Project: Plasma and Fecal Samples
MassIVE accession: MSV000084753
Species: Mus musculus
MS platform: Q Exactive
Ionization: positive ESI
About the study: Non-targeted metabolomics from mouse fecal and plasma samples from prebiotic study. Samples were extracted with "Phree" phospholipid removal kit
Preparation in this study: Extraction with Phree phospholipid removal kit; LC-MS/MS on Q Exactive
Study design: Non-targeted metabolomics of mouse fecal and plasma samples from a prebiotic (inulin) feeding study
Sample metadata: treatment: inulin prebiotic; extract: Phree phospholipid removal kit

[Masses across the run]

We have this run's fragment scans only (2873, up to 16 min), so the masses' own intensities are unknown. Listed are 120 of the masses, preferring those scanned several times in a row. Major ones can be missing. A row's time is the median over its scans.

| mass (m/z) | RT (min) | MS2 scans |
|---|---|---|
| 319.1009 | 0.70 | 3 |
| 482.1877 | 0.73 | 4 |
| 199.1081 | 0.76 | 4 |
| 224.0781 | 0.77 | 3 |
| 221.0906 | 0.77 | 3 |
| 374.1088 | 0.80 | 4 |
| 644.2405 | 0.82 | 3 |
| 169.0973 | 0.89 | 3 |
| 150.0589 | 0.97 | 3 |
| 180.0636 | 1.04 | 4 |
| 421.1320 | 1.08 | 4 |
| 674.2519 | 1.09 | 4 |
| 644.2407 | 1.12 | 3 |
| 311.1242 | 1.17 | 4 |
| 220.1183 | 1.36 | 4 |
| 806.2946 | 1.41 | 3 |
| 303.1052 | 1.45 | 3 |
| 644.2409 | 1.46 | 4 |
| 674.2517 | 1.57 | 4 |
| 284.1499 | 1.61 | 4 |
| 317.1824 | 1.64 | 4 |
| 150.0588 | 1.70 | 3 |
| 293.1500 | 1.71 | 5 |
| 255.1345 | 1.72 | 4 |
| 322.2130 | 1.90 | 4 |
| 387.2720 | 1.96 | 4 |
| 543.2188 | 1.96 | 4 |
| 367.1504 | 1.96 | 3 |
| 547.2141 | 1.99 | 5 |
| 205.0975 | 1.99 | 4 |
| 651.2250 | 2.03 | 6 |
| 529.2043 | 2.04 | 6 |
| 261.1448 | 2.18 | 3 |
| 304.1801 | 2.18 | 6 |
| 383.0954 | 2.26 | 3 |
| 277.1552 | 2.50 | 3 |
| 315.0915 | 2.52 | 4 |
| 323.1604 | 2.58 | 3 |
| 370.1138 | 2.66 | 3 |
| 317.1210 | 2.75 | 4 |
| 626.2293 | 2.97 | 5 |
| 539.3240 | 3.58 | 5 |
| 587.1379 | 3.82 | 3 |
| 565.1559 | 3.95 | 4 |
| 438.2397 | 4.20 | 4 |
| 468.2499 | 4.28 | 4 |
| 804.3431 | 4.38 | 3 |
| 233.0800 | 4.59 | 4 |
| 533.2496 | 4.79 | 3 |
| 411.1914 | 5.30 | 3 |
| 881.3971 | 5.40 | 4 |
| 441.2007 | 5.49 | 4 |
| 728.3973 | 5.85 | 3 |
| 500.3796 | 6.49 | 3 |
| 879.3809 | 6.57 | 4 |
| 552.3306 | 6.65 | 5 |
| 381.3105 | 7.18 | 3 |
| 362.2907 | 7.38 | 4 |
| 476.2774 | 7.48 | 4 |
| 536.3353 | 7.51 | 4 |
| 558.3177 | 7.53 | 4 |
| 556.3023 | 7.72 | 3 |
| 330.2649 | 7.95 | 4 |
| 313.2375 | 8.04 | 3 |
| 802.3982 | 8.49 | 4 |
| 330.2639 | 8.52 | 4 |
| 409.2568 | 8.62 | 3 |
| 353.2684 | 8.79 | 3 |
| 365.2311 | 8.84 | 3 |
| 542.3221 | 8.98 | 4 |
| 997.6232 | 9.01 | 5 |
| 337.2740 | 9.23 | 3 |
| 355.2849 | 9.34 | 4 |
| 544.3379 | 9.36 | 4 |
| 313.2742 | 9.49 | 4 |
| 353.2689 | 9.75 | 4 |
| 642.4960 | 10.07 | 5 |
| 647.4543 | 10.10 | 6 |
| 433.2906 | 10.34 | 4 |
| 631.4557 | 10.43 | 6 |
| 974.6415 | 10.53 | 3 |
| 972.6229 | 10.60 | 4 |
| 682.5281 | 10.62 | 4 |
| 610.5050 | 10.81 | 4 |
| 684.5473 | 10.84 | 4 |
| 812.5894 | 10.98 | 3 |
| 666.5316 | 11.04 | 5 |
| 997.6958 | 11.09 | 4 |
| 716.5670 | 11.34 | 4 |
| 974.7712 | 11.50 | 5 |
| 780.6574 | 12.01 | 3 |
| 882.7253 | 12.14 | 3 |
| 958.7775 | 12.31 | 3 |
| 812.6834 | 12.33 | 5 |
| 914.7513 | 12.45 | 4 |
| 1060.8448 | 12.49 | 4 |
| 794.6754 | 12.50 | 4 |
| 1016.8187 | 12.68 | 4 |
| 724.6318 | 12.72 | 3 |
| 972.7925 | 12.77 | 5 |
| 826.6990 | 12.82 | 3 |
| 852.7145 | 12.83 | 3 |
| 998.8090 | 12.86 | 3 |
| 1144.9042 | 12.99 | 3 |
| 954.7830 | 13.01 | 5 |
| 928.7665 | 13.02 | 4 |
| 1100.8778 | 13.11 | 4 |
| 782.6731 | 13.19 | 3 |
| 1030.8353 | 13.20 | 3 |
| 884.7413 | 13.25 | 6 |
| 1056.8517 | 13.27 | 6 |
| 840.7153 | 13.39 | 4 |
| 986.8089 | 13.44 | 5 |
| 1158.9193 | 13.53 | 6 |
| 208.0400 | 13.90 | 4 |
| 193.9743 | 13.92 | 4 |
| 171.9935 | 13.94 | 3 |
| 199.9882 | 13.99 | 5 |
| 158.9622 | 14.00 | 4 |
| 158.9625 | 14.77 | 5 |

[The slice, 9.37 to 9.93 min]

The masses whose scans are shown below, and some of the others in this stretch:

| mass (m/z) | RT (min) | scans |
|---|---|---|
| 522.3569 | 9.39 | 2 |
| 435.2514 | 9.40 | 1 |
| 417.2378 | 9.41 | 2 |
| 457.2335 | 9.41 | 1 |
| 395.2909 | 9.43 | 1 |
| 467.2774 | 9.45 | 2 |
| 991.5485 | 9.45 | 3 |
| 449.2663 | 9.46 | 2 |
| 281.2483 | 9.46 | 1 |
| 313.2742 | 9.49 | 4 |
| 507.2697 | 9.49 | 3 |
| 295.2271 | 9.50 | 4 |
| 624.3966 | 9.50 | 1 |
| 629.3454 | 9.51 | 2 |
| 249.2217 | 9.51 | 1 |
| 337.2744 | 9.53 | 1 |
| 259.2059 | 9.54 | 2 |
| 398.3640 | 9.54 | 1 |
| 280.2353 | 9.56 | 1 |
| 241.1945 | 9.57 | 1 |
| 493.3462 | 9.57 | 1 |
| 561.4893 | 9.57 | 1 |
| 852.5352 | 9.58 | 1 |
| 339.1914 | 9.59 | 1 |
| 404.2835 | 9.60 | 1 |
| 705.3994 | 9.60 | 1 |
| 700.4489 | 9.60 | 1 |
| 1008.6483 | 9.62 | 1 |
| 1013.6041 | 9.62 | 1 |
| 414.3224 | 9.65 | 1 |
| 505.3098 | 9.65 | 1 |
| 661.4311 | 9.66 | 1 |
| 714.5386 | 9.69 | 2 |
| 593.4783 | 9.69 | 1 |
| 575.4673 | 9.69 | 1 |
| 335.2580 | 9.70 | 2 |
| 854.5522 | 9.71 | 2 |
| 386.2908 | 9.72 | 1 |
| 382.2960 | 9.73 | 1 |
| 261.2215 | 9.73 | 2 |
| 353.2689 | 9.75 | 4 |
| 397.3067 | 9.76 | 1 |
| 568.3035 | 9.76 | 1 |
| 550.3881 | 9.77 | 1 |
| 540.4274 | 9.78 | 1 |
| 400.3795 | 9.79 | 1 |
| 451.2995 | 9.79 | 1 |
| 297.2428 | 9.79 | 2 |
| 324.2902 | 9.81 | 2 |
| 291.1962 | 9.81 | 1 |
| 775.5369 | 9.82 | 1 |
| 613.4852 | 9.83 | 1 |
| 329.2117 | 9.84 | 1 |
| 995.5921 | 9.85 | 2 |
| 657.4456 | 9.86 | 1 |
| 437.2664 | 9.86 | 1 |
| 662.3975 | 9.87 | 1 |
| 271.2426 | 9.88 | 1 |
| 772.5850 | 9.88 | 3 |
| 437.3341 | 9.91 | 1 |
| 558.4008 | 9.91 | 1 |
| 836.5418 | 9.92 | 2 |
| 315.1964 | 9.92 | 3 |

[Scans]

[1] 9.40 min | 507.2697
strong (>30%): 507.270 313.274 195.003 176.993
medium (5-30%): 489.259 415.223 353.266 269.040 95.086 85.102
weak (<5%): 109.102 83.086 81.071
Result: [M+Na]+ of LPG 16:0, C22H45O9P.
Assigned peaks:
m/z 81.071 C6H9+
m/z 83.086 C6H11+
m/z 85.102 C6H13+
m/z 95.086 C7H11+
m/z 109.102 C8H13+
m/z 176.993 C3H7NaO5P+
m/z 195.003 C3H9NaO6P+
m/z 313.274 C19H37O3+ loss of C3H8NaO6P
m/z 353.266 C19H38NaO4+ loss of C3H7O5P
m/z 415.223 C19H37NaO6P+ loss of C3H8O3
m/z 489.259 C22H43NaO8P+ loss of H2O
m/z 507.270 precursor

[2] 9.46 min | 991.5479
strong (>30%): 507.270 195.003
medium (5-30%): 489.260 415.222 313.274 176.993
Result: Appears at about the same time as scan 1, and the two masses fit one molecule, C22H45O9P, as [M+Na]+ there and [2M+Na]+ here. That would make the ion C44H90NaO18P2+.

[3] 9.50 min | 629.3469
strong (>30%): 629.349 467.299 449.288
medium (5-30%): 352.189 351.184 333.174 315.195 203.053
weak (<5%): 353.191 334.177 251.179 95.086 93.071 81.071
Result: Small ions: 95.086 C7H11+, 93.071 C7H9+, 81.071 C6H9+.

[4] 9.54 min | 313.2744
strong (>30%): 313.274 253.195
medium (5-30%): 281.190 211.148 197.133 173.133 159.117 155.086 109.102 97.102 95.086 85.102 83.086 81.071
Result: Best ion formula, uncertain: C19H37O3+.

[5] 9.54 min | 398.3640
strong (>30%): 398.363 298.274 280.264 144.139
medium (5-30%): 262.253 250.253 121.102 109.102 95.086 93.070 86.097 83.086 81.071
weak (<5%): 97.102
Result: Probably Cer 24:1;O2, C24H47NO3, as [M+H]+.
Assigned peaks:
m/z 81.071 C6H9+
m/z 83.086 C6H11+
m/z 86.097 C5H12N+
m/z 93.070 C7H9+
m/z 95.086 C7H11+
m/z 97.102 C7H13+
m/z 109.102 C8H13+
m/z 121.102 C9H13+
m/z 144.139 C8H18NO+
m/z 250.253 C17H32N+ loss of C7H16O3
m/z 280.264 C18H34NO+ loss of C6H14O2
m/z 298.274 C18H36NO2+ loss of C6H12O
m/z 398.363 precursor

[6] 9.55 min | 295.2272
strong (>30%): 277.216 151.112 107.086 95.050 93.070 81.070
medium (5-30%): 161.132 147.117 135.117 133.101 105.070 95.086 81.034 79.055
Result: Ion C18H31O3+, likely [M+H]+ of C18H30O3; structure open. Class: Fatty Acyls.
Assigned peaks:
m/z 79.055 C6H7+
m/z 81.034 C5H5O+
m/z 81.070 C6H9+
m/z 93.070 C7H9+
m/z 95.050 C6H7O+
m/z 95.086 C7H11+
m/z 105.070 C8H9+ loss of C10H22O3
m/z 107.086 C8H11+ loss of C10H20O3
m/z 133.101 C10H13+ loss of C8H18O3
m/z 135.117 C10H15+ loss of C8H16O3
m/z 147.117 C11H15+ loss of C7H16O3
m/z 151.112 C10H15O+ loss of C8H16O2
m/z 161.132 C12H17+ loss of C6H14O3
m/z 277.216 C18H29O2+ loss of H2O

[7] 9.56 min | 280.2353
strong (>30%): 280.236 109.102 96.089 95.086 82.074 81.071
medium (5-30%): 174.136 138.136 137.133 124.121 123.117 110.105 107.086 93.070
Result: The ion is C18H31O2+. The selected precursor is its M+1 isotope peak.

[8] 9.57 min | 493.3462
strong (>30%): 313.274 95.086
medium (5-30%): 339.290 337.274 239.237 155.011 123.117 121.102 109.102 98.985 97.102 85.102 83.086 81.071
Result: Small ions: 123.117 C9H15+, 121.102 C9H13+, 109.102 C8H13+, 97.102 C7H13+, 95.086 C7H11+, 85.102 C6H13+, 83.086 C6H11+, 81.071 C6H9+.

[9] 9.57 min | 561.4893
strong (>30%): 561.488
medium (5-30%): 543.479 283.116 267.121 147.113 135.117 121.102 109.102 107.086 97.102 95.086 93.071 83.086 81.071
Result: Precursor loses H2O to 543.479. Small ions: 147.113 C6H15N2O2+, 135.117 C10H15+, 121.102 C9H13+, 109.102 C8H13+, 107.086 C8H11+, 97.102 C7H13+, 95.086 C7H11+, 93.071 C7H9+, 83.086 C6H11+, 81.071 C6H9+.

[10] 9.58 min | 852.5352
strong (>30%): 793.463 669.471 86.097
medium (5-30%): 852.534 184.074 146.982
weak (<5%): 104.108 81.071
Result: Precursor loses C3H9N to 793.463. Small ions: 86.097 C5H12N+.

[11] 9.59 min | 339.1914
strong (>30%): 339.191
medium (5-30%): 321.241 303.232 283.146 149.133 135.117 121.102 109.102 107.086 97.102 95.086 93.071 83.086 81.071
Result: Tentative formulas, best first: C17H27N2O5+, score 0.38. Small ions: 149.133 C11H17+, 135.117 C10H15+, 121.102 C9H13+, 109.102 C8H13+, 107.086 C8H11+, 97.102 C7H13+, 95.086 C7H11+, 93.071 C7H9+, 83.086 C6H11+, 81.071 C6H9+.

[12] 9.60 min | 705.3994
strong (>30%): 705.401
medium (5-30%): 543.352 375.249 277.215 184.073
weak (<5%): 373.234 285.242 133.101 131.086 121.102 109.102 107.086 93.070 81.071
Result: Small ions: 133.101 C10H13+, 131.086 C10H11+, 121.102 C9H13+, 109.102 C8H13+, 107.086 C8H11+, 93.070 C7H9+, 81.071 C6H9+.

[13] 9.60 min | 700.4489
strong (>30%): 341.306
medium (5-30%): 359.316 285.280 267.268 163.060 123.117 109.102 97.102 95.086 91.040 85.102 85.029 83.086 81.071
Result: Best ion formula, uncertain: C33H66NO14+.
Assigned peaks:
m/z 81.071 C6H9+
m/z 83.086 C6H11+
m/z 85.029 C4H5O2+
m/z 85.102 C6H13+
m/z 91.040 C3H7O3+
m/z 95.086 C7H11+
m/z 97.102 C7H13+
m/z 109.102 C8H13+
m/z 123.117 C9H15+
m/z 163.060 C6H11O5+
m/z 267.268 C18H35O+
m/z 285.280 C18H37O2+
m/z 341.306 C21H41O3+
m/z 359.316 C21H43O4+

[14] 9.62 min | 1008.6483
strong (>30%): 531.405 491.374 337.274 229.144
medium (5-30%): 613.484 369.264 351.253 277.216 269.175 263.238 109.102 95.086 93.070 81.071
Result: Small ions: 109.102 C8H13+, 95.086 C7H11+, 93.070 C7H9+, 81.071 C6H9+.

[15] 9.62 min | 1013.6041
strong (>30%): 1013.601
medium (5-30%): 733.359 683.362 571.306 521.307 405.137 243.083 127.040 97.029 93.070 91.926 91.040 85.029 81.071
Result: Small ions: 127.040 C6H7O3+, 97.029 C5H5O2+, 93.070 C7H9+, 91.040 C3H7O3+, 85.029 C4H5O2+, 81.071 C6H9+.

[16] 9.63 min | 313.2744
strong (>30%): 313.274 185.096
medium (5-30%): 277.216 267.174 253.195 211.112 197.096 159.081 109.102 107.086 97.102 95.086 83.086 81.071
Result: The ion is C19H37O3+.

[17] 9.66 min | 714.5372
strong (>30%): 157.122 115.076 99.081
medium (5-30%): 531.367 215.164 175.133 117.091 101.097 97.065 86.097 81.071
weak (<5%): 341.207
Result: Best ion formula, uncertain: C36H76NO12+.
Assigned peaks:
m/z 81.071 C6H9+
m/z 97.065 C6H9O+
m/z 99.081 C6H11O+
m/z 101.097 C6H13O+
m/z 115.076 C6H11O2+
m/z 117.091 C6H13O2+
m/z 157.122 C9H17O2+
m/z 175.133 C9H19O3+
m/z 215.164 C12H23O3+
Candidates for C36H72O12 [M+NH4]+, with the chance of each:
C=CCOCC(C)OCC(C)OCC(C)OCC(C)OCC(C)OCC(C)OCC(C)OCC(C)OCC(C)OCC(C)OCC(C)O (in silico): 17%
not listed: 83%

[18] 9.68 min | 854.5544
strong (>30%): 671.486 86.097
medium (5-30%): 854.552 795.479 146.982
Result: Tentatively CCCCCCC=CCCCCCCCC(=O)OCC(COP(=O)([O-])OCC[N+](C)(C)C)OC(=O)CCCCCCC1C(O)CC(O)C1C=CC(O)CCCCC or a related isomer (C44H82NO11P, [M+Na]+). Class: Glycerophospholipids.
Assigned peaks:
m/z 86.097 C5H12N+
m/z 146.982 C2H5NaO4P+
m/z 795.479 C41H73NaO11P+ loss of C3H9N
m/z 854.552 precursor

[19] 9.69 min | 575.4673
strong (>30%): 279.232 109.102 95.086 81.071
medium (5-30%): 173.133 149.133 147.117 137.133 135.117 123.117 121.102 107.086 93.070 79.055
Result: Best ion formula, uncertain: C36H63O5+.
Assigned peaks:
m/z 79.055 C6H7+
m/z 81.071 C6H9+
m/z 93.070 C7H9+
m/z 95.086 C7H11+
m/z 107.086 C8H11+
m/z 109.102 C8H13+
m/z 121.102 C9H13+
m/z 123.117 C9H15+
m/z 135.117 C10H15+
m/z 137.133 C10H17+
m/z 147.117 C11H15+
m/z 149.133 C11H17+
m/z 173.133 C13H17+
m/z 279.232 C18H31O2+

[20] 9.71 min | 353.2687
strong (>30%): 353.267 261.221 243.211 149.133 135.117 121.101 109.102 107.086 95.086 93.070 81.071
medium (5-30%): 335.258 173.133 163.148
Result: Tentatively the lipid MG 18:3 (C21H36O4, [M+H]+).
Assigned peaks:
m/z 81.071 C6H9+
m/z 93.070 C7H9+
m/z 95.086 C7H11+
m/z 107.086 C8H11+
m/z 109.102 C8H13+
m/z 121.101 C9H13+
m/z 135.117 C10H15+
m/z 149.133 C11H17+
m/z 163.148 C12H19+ loss of C9H18O4
m/z 173.133 C13H17+
m/z 243.211 C18H27+
m/z 261.221 C18H29O+ loss of C3H8O3
m/z 335.258 C21H35O3+ loss of H2O
m/z 353.267 precursor

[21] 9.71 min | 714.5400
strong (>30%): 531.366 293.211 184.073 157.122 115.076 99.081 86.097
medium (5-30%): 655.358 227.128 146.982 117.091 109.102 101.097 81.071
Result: Tentative formulas, best first: C38H78NNaO7P+, score 0.22. Small ions: 117.091 C6H13O2+, 115.076 C6H11O2+, 109.102 C8H13+, 101.097 C6H13O+, 99.081 C6H11O+, 86.097 C5H12N+, 81.071 C6H9+.

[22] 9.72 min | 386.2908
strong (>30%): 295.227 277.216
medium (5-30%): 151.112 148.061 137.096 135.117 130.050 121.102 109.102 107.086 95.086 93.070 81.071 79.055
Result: Best ion formula, uncertain: C21H40NO5+.
Assigned peaks:
m/z 79.055 C6H7+
m/z 81.071 C6H9+
m/z 93.070 C7H9+
m/z 95.086 C7H11+
m/z 107.086 C8H11+
m/z 109.102 C8H13+
m/z 121.102 C9H13+
m/z 130.050 C5H8NO3+
m/z 135.117 C10H15+
m/z 137.096 C9H13O+
m/z 148.061 C5H10NO4+
m/z 151.112 C10H15O+
m/z 277.216 C18H29O2+
m/z 295.227 C18H31O3+ loss of C3H9NO2

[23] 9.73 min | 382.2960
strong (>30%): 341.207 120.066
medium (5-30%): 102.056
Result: The ion is C22H40NO4+. Some main peaks are unassigned, so the spectrum may be mixed.

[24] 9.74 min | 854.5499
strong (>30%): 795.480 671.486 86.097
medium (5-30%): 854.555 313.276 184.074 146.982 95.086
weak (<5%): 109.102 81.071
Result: Tentatively CCCCCCC=CCCCCCCCC(=O)OCC(COP(=O)([O-])OCC[N+](C)(C)C)OC(=O)CCCCCCC1C(O)CC(O)C1C=CC(O)CCCCC or a related isomer (C44H82NO11P, [M+Na]+). Class: Glycerophospholipids.
Assigned peaks:
m/z 81.071 C6H9+
m/z 86.097 C5H12N+
m/z 95.086 C7H11+
m/z 109.102 C8H13+
m/z 146.982 C2H5NaO4P+
m/z 313.276 C19H37O3+
m/z 795.480 C41H73NaO11P+ loss of C3H9N
m/z 854.555 precursor

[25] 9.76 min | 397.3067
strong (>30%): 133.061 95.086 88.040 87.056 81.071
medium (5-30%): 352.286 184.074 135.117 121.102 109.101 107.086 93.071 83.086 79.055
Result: Ion C22H41N2O4+, likely [M+H]+ of C22H40N2O4; structure open. Class: Carboxylic acids and derivatives.
Assigned peaks:
m/z 79.055 C6H7+
m/z 81.071 C6H9+
m/z 83.086 C6H11+
m/z 87.056 C3H7N2O+
m/z 88.040 C3H6NO2+
m/z 93.071 C7H9+
m/z 95.086 C7H11+
m/z 107.086 C8H11+
m/z 109.101 C8H13+
m/z 121.102 C9H13+
m/z 133.061 C4H9N2O3+
m/z 135.117 C10H15+
m/z 352.286 C21H38NO3+ loss of CH3NO

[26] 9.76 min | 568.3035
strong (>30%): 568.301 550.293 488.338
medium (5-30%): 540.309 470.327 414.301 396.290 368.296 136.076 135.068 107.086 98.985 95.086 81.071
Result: Tentative formulas, best first: C29H47NO8P+, score 0.86; C30H47ClNO7+, score 0.11. Under C29H47NO8P+: assigned product ions: 550.293 C29H45NO7P+, 540.309 C28H47NO7P+, 488.338 C29H46NO5+, 470.327 C29H44NO4+, 368.296 C25H38NO+, 136.076 C8H10NO+, 107.086 C8H11+, 98.985 H4O4P+, 95.086 C7H11+, 81.071 C6H9+. Precursor loses H2O to 550.293, CO to 540.309, HPO3 to 488.338, H3PO4 to 470.327.

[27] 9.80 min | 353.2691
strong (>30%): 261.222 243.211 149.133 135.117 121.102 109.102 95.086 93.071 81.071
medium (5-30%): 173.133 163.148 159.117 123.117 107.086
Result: Tentatively the lipid MG 18:3 (C21H36O4, [M+H]+).
Assigned peaks:
m/z 81.071 C6H9+
m/z 93.071 C7H9+
m/z 95.086 C7H11+
m/z 107.086 C8H11+
m/z 109.102 C8H13+
m/z 121.102 C9H13+
m/z 123.117 C9H15+
m/z 135.117 C10H15+
m/z 149.133 C11H17+
m/z 159.117 C12H15+
m/z 163.148 C12H19+ loss of C9H18O4
m/z 173.133 C13H17+
m/z 243.211 C18H27+
m/z 261.222 C18H29O+ loss of C3H8O3

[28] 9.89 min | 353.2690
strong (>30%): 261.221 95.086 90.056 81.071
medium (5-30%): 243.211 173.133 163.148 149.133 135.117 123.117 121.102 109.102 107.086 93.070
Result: The ion is C21H37O4+.
Assigned peaks:
m/z 81.071 C6H9+
m/z 93.070 C7H9+
m/z 95.086 C7H11+
m/z 107.086 C8H11+
m/z 109.102 C8H13+
m/z 121.102 C9H13+
m/z 123.117 C9H15+
m/z 135.117 C10H15+
m/z 149.133 C11H17+
m/z 163.148 C12H19+ loss of C9H18O4
m/z 173.133 C13H17+
m/z 243.211 C18H27+
m/z 261.221 C18H29O+ loss of C3H8O3

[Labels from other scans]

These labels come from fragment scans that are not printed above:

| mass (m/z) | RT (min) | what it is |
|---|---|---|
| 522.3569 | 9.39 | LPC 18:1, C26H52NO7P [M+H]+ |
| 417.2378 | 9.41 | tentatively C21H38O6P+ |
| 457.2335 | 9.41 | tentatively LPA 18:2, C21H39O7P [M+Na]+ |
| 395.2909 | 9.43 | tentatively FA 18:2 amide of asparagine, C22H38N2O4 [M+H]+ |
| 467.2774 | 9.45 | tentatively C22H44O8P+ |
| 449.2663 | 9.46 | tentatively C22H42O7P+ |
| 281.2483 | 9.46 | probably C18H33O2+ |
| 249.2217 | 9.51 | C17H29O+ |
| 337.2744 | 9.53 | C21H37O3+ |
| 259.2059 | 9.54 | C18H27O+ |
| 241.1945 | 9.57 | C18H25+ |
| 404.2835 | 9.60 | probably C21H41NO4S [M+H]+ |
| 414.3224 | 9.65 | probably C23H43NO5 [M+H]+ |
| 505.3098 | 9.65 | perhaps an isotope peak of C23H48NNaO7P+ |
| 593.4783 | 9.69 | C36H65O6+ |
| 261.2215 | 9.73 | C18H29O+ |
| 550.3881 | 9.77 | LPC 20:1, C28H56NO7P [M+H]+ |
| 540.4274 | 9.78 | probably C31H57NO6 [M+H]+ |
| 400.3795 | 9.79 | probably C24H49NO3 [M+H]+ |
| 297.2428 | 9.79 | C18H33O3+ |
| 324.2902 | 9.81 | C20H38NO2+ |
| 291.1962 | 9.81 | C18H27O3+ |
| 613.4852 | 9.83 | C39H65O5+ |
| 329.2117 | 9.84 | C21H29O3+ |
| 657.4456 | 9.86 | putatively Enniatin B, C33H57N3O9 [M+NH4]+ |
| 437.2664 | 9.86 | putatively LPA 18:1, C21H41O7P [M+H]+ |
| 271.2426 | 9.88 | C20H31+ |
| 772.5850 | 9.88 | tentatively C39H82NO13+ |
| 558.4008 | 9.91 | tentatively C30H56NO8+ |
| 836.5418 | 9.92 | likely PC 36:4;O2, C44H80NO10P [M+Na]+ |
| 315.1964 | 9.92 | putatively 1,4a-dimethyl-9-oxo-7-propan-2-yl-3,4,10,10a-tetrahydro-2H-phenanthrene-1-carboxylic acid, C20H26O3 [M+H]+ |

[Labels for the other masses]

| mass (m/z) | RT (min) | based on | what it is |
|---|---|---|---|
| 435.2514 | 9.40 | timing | probably [M+H]+ of the molecule that gives 457.2335 (tentatively LPA 18:2) |
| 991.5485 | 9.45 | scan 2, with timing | probably [2M+Na]+ of the molecule that gives 507.2697 (LPG 16:0) |
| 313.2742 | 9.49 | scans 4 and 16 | tentatively C19H37O3+ |
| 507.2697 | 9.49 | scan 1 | LPG 16:0, C22H45O9P [M+Na]+ |
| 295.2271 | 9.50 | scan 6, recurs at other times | probably C18H30O3 [M+H]+ (perhaps background, or a peak's tail) |
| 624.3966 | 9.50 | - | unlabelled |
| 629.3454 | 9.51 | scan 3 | unlabelled |
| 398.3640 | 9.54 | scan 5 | likely Cer 24:1;O2, C24H47NO3 [M+H]+ |
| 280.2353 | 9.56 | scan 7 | perhaps an isotope peak of C18H31O2+ |
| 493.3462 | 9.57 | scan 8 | unlabelled |
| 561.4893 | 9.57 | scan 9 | unlabelled |
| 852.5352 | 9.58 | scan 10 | unlabelled |
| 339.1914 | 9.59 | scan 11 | unlabelled |
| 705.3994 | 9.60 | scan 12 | unlabelled |
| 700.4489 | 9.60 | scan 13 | tentatively C33H66NO14+ |
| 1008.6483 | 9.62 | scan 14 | unlabelled |
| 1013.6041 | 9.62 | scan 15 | unlabelled |
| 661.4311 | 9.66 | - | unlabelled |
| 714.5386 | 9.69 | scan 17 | tentatively C36H76NO12+ |
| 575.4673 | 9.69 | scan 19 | tentatively C36H63O5+ |
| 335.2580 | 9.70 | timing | probably [M+H-H2O]+ of the molecule that gives 353.2689 (tentatively MG 18:3) |
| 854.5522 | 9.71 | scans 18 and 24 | tentatively CCCCCCC=CCCCCCCCC(=O)OCC(COP(=O)([O-])OCC[N+](C)(C)C)OC(=O)CCCCCCC1C(O)CC(O)C1C=CC(O)CCCCC or an isomer, C44H82NO11P [M+Na]+ |
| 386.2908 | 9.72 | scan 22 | tentatively C21H40NO5+ |
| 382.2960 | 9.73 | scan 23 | probably C22H40NO4+ (the spectrum may be mixed) |
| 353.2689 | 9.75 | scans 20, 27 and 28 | tentatively MG 18:3, C21H36O4 [M+H]+ |
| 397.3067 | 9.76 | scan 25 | probably C22H40N2O4 [M+H]+ |
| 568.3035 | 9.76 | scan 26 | unlabelled |
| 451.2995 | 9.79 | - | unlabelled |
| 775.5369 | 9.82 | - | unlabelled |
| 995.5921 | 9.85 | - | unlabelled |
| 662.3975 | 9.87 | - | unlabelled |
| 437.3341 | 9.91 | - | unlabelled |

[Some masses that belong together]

- At 9.41 min, 2 masses probably come from one molecule, tentatively LPA 18:2 (C21H39O7P): 457.2335 [M+Na]+ and 435.2514 [M+H]+.
- At 9.49 min, 2 masses probably come from one molecule, LPG 16:0 (C22H45O9P): 507.2697 [M+Na]+ and 991.5485 [2M+Na]+.
- At 9.75 min, 2 masses probably come from one molecule, tentatively MG 18:3 (C21H36O4): 353.2689 [M+H]+ and 335.2580 [M+H-H2O]+.